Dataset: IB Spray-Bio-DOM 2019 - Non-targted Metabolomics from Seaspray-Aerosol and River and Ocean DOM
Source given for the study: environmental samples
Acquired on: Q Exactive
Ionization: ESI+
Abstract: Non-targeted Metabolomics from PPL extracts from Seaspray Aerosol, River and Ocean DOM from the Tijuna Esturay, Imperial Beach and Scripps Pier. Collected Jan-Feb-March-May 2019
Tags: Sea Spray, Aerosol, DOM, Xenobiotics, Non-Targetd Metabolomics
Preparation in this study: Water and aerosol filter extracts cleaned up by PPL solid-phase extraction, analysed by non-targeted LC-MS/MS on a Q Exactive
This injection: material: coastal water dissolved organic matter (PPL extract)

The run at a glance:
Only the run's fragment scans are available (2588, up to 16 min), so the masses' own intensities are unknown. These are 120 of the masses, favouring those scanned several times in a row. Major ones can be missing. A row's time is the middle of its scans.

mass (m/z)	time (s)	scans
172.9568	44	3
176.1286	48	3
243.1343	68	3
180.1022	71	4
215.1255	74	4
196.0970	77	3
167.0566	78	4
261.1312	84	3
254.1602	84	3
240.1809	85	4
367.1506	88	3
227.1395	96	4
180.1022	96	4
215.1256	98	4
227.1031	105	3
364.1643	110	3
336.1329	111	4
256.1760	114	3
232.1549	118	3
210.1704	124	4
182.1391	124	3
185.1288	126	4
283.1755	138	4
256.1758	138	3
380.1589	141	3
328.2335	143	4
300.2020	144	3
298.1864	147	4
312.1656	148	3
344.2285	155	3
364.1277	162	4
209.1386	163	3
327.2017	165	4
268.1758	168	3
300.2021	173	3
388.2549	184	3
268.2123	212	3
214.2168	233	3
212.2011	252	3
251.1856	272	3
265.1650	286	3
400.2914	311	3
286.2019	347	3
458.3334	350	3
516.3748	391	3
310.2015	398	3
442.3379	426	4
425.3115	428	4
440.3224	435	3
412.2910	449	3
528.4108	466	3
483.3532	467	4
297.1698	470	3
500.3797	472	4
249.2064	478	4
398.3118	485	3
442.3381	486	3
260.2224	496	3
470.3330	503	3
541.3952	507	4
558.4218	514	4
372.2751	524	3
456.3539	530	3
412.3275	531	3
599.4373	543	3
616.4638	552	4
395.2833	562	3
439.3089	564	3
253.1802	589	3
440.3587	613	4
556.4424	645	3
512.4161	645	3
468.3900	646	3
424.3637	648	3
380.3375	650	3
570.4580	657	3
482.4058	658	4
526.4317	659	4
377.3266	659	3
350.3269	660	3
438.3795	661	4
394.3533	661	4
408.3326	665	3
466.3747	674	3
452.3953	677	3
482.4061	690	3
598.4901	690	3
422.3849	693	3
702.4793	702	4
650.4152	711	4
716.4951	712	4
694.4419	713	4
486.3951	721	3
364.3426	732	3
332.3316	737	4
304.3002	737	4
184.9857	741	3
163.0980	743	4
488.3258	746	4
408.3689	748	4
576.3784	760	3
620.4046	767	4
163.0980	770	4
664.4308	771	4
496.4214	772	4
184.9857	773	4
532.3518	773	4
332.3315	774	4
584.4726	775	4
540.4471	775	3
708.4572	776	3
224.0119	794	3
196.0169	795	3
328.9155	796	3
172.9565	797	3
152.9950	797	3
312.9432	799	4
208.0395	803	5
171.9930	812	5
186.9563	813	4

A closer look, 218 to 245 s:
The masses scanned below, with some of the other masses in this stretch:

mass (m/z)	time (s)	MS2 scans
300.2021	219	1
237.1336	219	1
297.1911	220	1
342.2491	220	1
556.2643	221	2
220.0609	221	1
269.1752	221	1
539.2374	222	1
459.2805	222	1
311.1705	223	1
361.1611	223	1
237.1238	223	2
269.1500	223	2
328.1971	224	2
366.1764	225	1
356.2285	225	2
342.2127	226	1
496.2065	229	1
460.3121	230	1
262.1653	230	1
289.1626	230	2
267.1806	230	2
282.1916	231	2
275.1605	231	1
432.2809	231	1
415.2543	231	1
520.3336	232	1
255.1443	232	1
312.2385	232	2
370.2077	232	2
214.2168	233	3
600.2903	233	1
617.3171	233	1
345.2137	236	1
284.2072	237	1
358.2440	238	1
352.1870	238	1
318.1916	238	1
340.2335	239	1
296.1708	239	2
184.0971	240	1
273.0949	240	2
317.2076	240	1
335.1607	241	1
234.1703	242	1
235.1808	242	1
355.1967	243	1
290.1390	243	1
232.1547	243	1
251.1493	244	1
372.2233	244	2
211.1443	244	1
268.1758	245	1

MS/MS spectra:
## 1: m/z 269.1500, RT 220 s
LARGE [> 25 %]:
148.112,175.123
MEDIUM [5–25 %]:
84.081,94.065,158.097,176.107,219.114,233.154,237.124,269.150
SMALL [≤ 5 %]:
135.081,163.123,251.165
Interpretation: C13H21N2O4+; most likely C13H20N2O4 as [M+H]+. No structure assigned. Likely class: Carboxylic acids and derivatives.
Assigned peaks:
- 84.081 C5H10N+
- 94.065 C6H8N+
- 148.112 C10H14N+
- 158.097 C11H12N+
- 175.123 C11H15N2+
- 176.107 C11H14NO+
- 219.114 C12H15N2O2+
- 237.124 C12H17N2O3+
- 269.150 precursor
Structure candidates for C13H20N2O4 [M+H]+, most likely first:
- 0.15 COCc1ccc(C=O)n1CCCCC(N)C(=O)O (in silico)
- 0.05 COC(=O)C(N)CCCCn1c(C=O)ccc1CO (in silico)
- 0.80 something else

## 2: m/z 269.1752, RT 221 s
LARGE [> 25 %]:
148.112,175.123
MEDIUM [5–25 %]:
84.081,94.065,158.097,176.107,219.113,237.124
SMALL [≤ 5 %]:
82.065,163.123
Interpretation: Small ions: 158.097 C11H12N+, 148.112 C10H14N+, 94.065 C6H8N+, 84.081 C5H10N+.

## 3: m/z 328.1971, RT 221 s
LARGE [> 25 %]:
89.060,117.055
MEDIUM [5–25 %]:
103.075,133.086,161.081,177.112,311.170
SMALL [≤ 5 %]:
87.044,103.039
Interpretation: [M+NH4]+ of C13H26O8, probably COC(=O)COCCOCCOCCOCCOCCO. Likely class: Carboxylic acids and derivatives.
Assigned peaks:
- 89.060 C4H9O2+ from *CCOCCO
- 103.039 C4H7O3+
- 103.075 C5H11O2+
- 117.055 C5H9O3+
- 133.086 C6H13O3+ from *CCOCCOCCO
- 161.081 C7H13O4+
- 177.112 C8H17O4+ from *CCOCCOCCOCCO
- 311.170 C13H27O8+
Structure candidates for C13H26O8 [M+NH4]+, most likely first:
- 0.73 COC(=O)COCCOCCOCCOCCOCCO
- 0.27 something else

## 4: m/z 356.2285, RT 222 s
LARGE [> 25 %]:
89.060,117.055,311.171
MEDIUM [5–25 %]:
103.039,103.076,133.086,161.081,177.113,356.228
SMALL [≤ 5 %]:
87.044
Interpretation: C15H34NO8+; most likely C15H30O8 as [M+NH4]+. No structure assigned.
Assigned peaks:
- 89.060 C4H9O2+
- 103.039 C4H7O3+
- 103.076 C5H11O2+
- 117.055 C5H9O3+
- 133.086 C6H13O3+
- 161.081 C7H13O4+
- 177.113 C8H17O4+
- 311.171 C13H27O8+
- 356.228 precursor

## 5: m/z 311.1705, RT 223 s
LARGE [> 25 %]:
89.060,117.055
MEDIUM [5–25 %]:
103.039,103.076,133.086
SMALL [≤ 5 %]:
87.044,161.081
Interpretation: Appears at about the same time as scan 3, and together they fit one molecule, C13H26O8, as [M+NH4]+ there and [M+H]+ here. The ion is then C13H27O8+.
Assigned peaks:
- 87.044 C4H7O2+
- 89.060 C4H9O2+
- 103.039 C4H7O3+
- 103.076 C5H11O2+
- 117.055 C5H9O3+
- 133.086 C6H13O3+
- 161.081 C7H13O4+

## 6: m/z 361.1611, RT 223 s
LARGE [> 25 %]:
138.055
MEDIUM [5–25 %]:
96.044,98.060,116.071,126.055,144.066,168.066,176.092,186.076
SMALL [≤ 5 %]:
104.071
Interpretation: Tentative composition C15H25N2O8+.
Assigned peaks:
- 96.044 C5H6NO+
- 98.060 C5H8NO+
- 104.071 C4H10NO2+
- 116.071 C5H10NO2+
- 126.055 C6H8NO2+
- 138.055 C7H8NO2+
- 144.066 C6H10NO3+
- 168.066 C8H10NO3+
- 176.092 C7H14NO4+
- 186.076 C8H12NO4+
Structure candidates, most likely first:
- 0.09 COC(=O)C(C)NC(=O)C(C)OC1C(O)C2COC(O2)C1NC(C)=O as [M+H]+ (in silico)
- 0.04 COC(=O)C(C)NC(=O)C(C)OC1C(O)C(CO)OC(O)C1NC(C)=O as [M+H-H2O]+ (in silico)
- 0.87 something else

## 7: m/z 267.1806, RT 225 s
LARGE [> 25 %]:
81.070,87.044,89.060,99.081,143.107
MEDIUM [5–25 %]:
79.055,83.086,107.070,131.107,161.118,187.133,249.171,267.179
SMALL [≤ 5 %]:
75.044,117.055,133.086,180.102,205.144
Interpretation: Ion formula C12H27O6+; adduct and structure open. Likely class: Organooxygen compounds.
Assigned peaks:
- 79.055 C6H7+
- 81.070 C6H9+
- 83.086 C6H11+
- 87.044 C4H7O2+
- 89.060 C4H9O2+
- 99.081 C6H11O+
- 107.070 C4H11O3+
- 117.055 C5H9O3+
- 131.107 C7H15O2+
- 143.107 C8H15O2+
- 161.118 C8H17O3+
- 187.133 C10H19O3+
- 249.171 C12H25O5+
- 267.179 precursor

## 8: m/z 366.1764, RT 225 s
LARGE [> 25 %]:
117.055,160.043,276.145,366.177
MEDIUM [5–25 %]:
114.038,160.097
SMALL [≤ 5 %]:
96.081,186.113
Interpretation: C15H28NO9+; most likely C15H27NO9 as [M+H]+. No structure assigned.
Assigned peaks:
- 117.055 C5H9O3+
- 160.097 C7H14NO3+
- 276.145 C12H22NO6+
- 366.177 precursor

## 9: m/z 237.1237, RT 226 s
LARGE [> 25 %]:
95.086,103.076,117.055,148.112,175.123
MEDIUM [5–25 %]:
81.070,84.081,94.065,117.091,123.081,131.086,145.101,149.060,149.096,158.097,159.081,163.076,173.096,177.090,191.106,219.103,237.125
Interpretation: Tentative composition C12H17N2O3+. The call may need more than this one scan.
Assigned peaks:
- 81.070 C6H9+
- 84.081 C5H10N+
- 94.065 C6H8N+
- 95.086 C7H11+
- 103.076 C5H11O2+
- 117.055 C5H9O3+
- 117.091 C6H13O2+
- 123.081 C8H11O+
- 131.086 C10H11+
- 145.101 C11H13+
- 148.112 C10H14N+
- 149.060 C9H9O2+
- 149.096 C10H13O+
- 158.097 C11H12N+
- 159.081 C11H11O+
- 163.076 C10H11O2+
- 175.123 C11H15N2+
- 177.090 C11H13O2+
- 237.125 precursor

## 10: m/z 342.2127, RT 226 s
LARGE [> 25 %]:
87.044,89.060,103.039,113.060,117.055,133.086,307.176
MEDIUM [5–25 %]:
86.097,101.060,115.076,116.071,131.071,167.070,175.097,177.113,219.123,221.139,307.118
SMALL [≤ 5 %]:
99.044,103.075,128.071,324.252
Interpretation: Ion formula C14H32NO8+; adduct and structure open.
Assigned peaks:
- 87.044 C4H7O2+
- 89.060 C4H9O2+
- 99.044 C5H7O2+
- 101.060 C5H9O2+
- 103.039 C4H7O3+
- 103.075 C5H11O2+
- 113.060 C6H9O2+
- 115.076 C6H11O2+
- 117.055 C5H9O3+
- 131.071 C6H11O3+
- 133.086 C6H13O3+
- 167.070 C9H11O3+
- 175.097 C8H15O4+
- 177.113 C8H17O4+
- 221.139 C10H21O5+
- 307.176 C14H27O7+

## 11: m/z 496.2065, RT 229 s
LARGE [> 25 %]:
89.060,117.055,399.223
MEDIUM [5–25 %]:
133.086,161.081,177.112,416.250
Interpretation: Neutral losses: SO3 to 416.250. Small ions: 161.081 C7H13O4+, 133.086 C6H13O3+, 117.055 C5H9O3+, 89.060 C4H9O2+. Tentative formulas, best first: C17H38NO13S+ 0.09.

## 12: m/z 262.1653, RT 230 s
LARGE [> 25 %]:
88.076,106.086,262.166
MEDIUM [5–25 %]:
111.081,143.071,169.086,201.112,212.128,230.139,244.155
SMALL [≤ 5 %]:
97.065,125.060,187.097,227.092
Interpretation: C12H24NO5+; most likely C12H23NO5 as [M+H]+. No structure assigned.
Assigned peaks:
- 88.076 C4H10NO+
- 106.086 C4H12NO2+
- 111.081 C7H11O+
- 143.071 C7H11O3+
- 169.086 C9H13O3+
- 201.112 C10H17O4+
- 212.128 C11H18NO3+
- 230.139 C11H20NO4+
- 244.155 C12H22NO4+
- 262.166 precursor

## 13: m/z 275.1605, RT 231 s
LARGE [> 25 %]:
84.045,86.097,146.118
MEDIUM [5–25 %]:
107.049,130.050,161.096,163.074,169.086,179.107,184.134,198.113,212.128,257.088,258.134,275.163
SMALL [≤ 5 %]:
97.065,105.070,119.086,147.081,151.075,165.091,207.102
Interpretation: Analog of gamma-Glutamylleucine (CC(C)CC(N=C(O)CCC(N)C(=O)O)C(=O)O); mass difference +14.0157, +CH2. That gives C12H22N2O5 ([M+H]+). The scaffold is a hypothesis.
Assigned peaks:
- 84.045 C4H6NO+
- 86.097 C5H12N+
- 130.050 C5H8NO3+
- 146.118 C7H16NO2+
- 169.086 C9H13O3+
- 184.134 C10H18NO2+
- 198.113 C10H16NO3+
- 212.128 C11H18NO3+
- 258.134 C12H20NO5+
- 275.163 precursor

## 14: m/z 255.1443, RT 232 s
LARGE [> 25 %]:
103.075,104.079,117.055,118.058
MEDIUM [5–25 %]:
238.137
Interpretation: C10H23O7+; most likely C10H22O7 as [M+H]+. No structure assigned.
Assigned peaks:
- 103.075 C5H11O2+
- 117.055 C5H9O3+

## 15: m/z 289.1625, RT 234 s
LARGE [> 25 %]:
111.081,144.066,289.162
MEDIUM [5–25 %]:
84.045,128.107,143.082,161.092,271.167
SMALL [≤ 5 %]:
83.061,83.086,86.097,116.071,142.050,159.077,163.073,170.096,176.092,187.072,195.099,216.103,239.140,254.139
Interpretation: Ion formula C12H26NaO6+; adduct and structure open. This ion alone may not settle the call.

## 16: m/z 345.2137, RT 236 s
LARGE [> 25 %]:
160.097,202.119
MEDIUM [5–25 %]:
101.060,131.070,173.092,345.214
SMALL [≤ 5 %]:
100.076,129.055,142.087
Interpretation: Ion formula C15H29N4O5+; adduct and structure open.
Assigned peaks:
- 100.076 C5H10NO+
- 101.060 C5H9O2+
- 129.055 C6H9O3+
- 131.070 C6H11O3+
- 160.097 C7H14NO3+
- 173.092 C7H13N2O3+
- 202.119 C8H16N3O3+
- 345.214 precursor

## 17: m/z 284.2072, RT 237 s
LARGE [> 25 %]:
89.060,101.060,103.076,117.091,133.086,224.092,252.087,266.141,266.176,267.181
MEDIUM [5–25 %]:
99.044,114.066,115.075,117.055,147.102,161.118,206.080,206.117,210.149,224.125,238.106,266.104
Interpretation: C12H30NO6+; most likely C12H26O6 as [M+NH4]+. No structure assigned. Likely class: Organooxygen compounds. A better scan would help confirm this.
Assigned peaks:
- 89.060 C4H9O2+
- 99.044 C5H7O2+
- 101.060 C5H9O2+
- 103.076 C5H11O2+
- 115.075 C6H11O2+
- 117.055 C5H9O3+
- 117.091 C6H13O2+
- 133.086 C6H13O3+
- 147.102 C7H15O3+
- 267.181 C12H27O6+
Structure candidates for C12H26O6 [M+NH4]+, most likely first:
- 0.31 3,6,9,12,15-Pentaoxaheptadecan-1-ol, CCOCCOCCOCCOCCOCCO
- 0.69 something else

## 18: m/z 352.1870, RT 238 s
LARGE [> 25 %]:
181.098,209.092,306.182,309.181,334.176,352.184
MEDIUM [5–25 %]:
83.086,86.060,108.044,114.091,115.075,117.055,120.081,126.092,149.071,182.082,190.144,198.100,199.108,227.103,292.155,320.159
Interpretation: Neutral losses: H2O to 334.176, HNCO to 309.181, CH2O2 to 306.182. Small ions: 126.092 C7H12NO+, 120.081 C8H10N+, 117.055 C5H9O3+, 115.075 C6H11O2+, 114.091 C6H12NO+, 108.044 C6H6NO+, 86.060 C4H8NO+, 83.086 C6H11+.

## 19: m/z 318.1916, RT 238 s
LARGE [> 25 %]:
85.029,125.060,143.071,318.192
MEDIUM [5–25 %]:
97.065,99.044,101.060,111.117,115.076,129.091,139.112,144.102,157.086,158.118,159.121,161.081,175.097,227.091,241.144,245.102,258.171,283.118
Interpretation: Lipid: CAR 8:1;O2 (C15H27NO6, [M+H]+).
Assigned peaks:
- 85.029 C4H5O2+
- 97.065 C6H9O+
- 99.044 C5H7O2+
- 101.060 C5H9O2+
- 111.117 C8H15+
- 115.076 C6H11O2+
- 125.060 C7H9O2+
- 129.091 C7H13O2+
- 139.112 C9H15O+
- 143.071 C7H11O3+
- 144.102 C7H14NO2+
- 157.086 C8H13O3+
- 158.118 C8H16NO2+
- 161.081 C7H13O4+
- 175.097 C8H15O4+
- 241.144 C13H21O4+
- 245.102 C11H17O6+
- 258.171 C13H24NO4+
- 318.192 precursor

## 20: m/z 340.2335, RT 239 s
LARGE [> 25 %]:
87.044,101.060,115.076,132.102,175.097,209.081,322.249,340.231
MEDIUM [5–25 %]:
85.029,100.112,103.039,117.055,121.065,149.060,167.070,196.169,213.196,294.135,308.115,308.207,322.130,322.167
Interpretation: Ion formula C15H34NO7+; adduct and structure open. This ion alone may not settle the call.
Assigned peaks:
- 85.029 C4H5O2+
- 87.044 C4H7O2+
- 100.112 C6H14N+
- 101.060 C5H9O2+
- 103.039 C4H7O3+
- 115.076 C6H11O2+
- 117.055 C5H9O3+
- 121.065 C8H9O+
- 132.102 C6H14NO2+
- 149.060 C9H9O2+
- 167.070 C9H11O3+
- 175.097 C8H15O4+
- 196.169 C12H22NO+
- 308.207 C14H30NO6+
- 340.231 precursor

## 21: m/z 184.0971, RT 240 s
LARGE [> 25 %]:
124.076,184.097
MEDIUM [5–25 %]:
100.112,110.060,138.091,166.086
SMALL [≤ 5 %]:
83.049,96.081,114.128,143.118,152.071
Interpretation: Ion formula C9H14NO3+; adduct and structure open.
Assigned peaks:
- 100.112 C6H14N+
- 110.060 C6H8NO+
- 124.076 C7H10NO+
- 138.091 C8H12NO+
- 152.071 C8H10NO2+
- 166.086 C9H12NO2+
- 184.097 precursor

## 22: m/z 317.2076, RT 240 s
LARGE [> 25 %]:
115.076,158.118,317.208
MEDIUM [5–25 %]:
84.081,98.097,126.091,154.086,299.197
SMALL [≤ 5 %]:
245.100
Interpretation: C15H29N2O5+; most likely C15H28N2O5 as [M+H]+. No structure assigned. Likely class: Carboxylic acids and derivatives.
Assigned peaks:
- 84.081 C5H10N+
- 98.097 C6H12N+
- 115.076 C6H11O2+
- 126.091 C7H12NO+
- 154.086 C8H12NO2+
- 158.118 C8H16NO2+
- 299.197 C15H27N2O4+
- 317.208 precursor

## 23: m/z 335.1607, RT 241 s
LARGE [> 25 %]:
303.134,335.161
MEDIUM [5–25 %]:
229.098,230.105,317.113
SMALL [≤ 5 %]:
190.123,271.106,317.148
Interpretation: Ion formula C17H23N2O5+; adduct and structure open.
Assigned peaks:
- 229.098 C13H13N2O2+
- 303.134 C16H19N2O4+
- 335.161 precursor

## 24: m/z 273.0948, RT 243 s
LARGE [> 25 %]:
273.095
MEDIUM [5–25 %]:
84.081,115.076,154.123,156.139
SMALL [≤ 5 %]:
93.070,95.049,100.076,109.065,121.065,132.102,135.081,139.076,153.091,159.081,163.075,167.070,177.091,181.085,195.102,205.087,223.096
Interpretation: Small ions: 135.081 C9H11O+, 121.065 C8H9O+, 115.076 C6H11O2+, 109.065 C7H9O+, 100.076 C5H10NO+, 95.049 C6H7O+, 93.070 C7H9+, 84.081 C5H10N+.

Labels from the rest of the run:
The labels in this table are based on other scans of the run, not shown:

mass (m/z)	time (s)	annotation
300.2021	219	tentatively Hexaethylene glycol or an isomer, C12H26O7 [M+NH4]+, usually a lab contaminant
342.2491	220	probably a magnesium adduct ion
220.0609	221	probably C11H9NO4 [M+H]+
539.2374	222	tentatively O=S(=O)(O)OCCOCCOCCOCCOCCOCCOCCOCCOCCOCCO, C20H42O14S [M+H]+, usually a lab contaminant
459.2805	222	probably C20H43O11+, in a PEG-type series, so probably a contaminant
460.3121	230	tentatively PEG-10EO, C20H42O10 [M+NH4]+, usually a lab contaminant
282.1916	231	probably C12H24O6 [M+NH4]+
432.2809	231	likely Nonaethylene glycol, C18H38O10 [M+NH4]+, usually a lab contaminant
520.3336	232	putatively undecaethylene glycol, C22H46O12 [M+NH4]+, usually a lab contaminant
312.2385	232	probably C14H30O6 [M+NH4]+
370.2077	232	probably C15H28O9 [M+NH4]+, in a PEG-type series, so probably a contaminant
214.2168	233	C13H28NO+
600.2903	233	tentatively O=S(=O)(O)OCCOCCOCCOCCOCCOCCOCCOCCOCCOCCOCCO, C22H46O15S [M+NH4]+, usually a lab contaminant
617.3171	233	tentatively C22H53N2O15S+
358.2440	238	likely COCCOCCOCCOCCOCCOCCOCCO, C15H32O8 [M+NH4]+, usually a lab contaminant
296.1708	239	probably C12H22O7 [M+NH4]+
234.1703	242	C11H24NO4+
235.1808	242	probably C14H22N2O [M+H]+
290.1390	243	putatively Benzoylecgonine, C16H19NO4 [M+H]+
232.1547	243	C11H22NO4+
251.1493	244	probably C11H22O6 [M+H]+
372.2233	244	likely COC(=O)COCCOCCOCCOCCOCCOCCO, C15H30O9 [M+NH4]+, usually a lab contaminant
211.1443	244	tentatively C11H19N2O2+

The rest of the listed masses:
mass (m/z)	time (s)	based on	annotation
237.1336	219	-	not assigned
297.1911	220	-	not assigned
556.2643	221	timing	probably [M+NH4]+ of the molecule that gives 539.2374 (tentatively O=S(=O)(O)OCCOCCOCCOCCOCCOCCOCCOCCOCCOCCO), usually a lab contaminant
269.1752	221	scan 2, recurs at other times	not assigned (perhaps background, or a peak's tail)
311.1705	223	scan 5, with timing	probably [M+H]+ of the molecule that gives 328.1971 (likely COC(=O)COCCOCCOCCOCCOCCO), usually a lab contaminant
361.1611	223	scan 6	tentatively C15H25N2O8+
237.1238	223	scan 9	tentatively C12H17N2O3+
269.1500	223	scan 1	probably C13H20N2O4 [M+H]+
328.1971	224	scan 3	likely COC(=O)COCCOCCOCCOCCOCCO, C13H26O8 [M+NH4]+, usually a lab contaminant
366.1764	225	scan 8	probably C15H27NO9 [M+H]+
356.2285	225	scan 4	probably C15H30O8 [M+NH4]+, in a PEG-type series, so probably a contaminant
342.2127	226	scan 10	C14H32NO8+
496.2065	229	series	probably a PEG-type polymer or detergent, one of a series 44.026 Da apart in neutral mass
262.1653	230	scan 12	probably C12H23NO5 [M+H]+
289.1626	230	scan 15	probably C12H26NaO6+
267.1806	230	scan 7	C12H27O6+, in a PEG-type series, so probably a contaminant
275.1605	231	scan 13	probably C12H22N2O5 [M+H]+
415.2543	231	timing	probably [M+H]+ of the molecule that gives 432.2809 (likely Nonaethylene glycol), usually a lab contaminant
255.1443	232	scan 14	probably C10H22O7 [M+H]+
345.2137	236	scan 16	C15H29N4O5+
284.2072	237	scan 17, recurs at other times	probably C12H26O6 [M+NH4]+ (perhaps background, or a peak's tail)
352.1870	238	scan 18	not assigned
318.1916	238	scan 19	CAR 8:1;O2, C15H27NO6 [M+H]+
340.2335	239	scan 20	probably C15H34NO7+
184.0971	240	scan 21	C9H14NO3+
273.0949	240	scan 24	not assigned
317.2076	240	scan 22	probably C15H28N2O5 [M+H]+
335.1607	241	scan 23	C17H23N2O5+
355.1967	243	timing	probably [M+H]+ of the molecule that gives 372.2233 (likely COC(=O)COCCOCCOCCOCCOCCOCCO), usually a lab contaminant
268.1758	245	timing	probably [M+NH4]+ of the molecule that gives 251.1493 (C11H22O6)

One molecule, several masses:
- At 222 s, 2 masses probably come from one molecule, tentatively O=S(=O)(O)OCCOCCOCCOCCOCCOCCOCCOCCOCCOCCO (C20H42O14S), usually a lab contaminant: 539.2374 [M+H]+ and 556.2643 [M+NH4]+.
- At 224 s, 2 masses probably come from one molecule, likely COC(=O)COCCOCCOCCOCCOCCO (C13H26O8), usually a lab contaminant: 328.1971 [M+NH4]+ and 311.1705 [M+H]+.
- At 231 s, 2 masses probably come from one molecule, likely Nonaethylene glycol (C18H38O10), usually a lab contaminant: 432.2809 [M+NH4]+ and 415.2543 [M+H]+.
- At 244 s, 2 masses probably come from one molecule, C11H22O6: 251.1493 [M+H]+ and 268.1758 [M+NH4]+.
- At 244 s, 2 masses probably come from one molecule, likely COC(=O)COCCOCCOCCOCCOCCOCCO (C15H30O9), usually a lab contaminant: 372.2233 [M+NH4]+ and 355.1967 [M+H]+.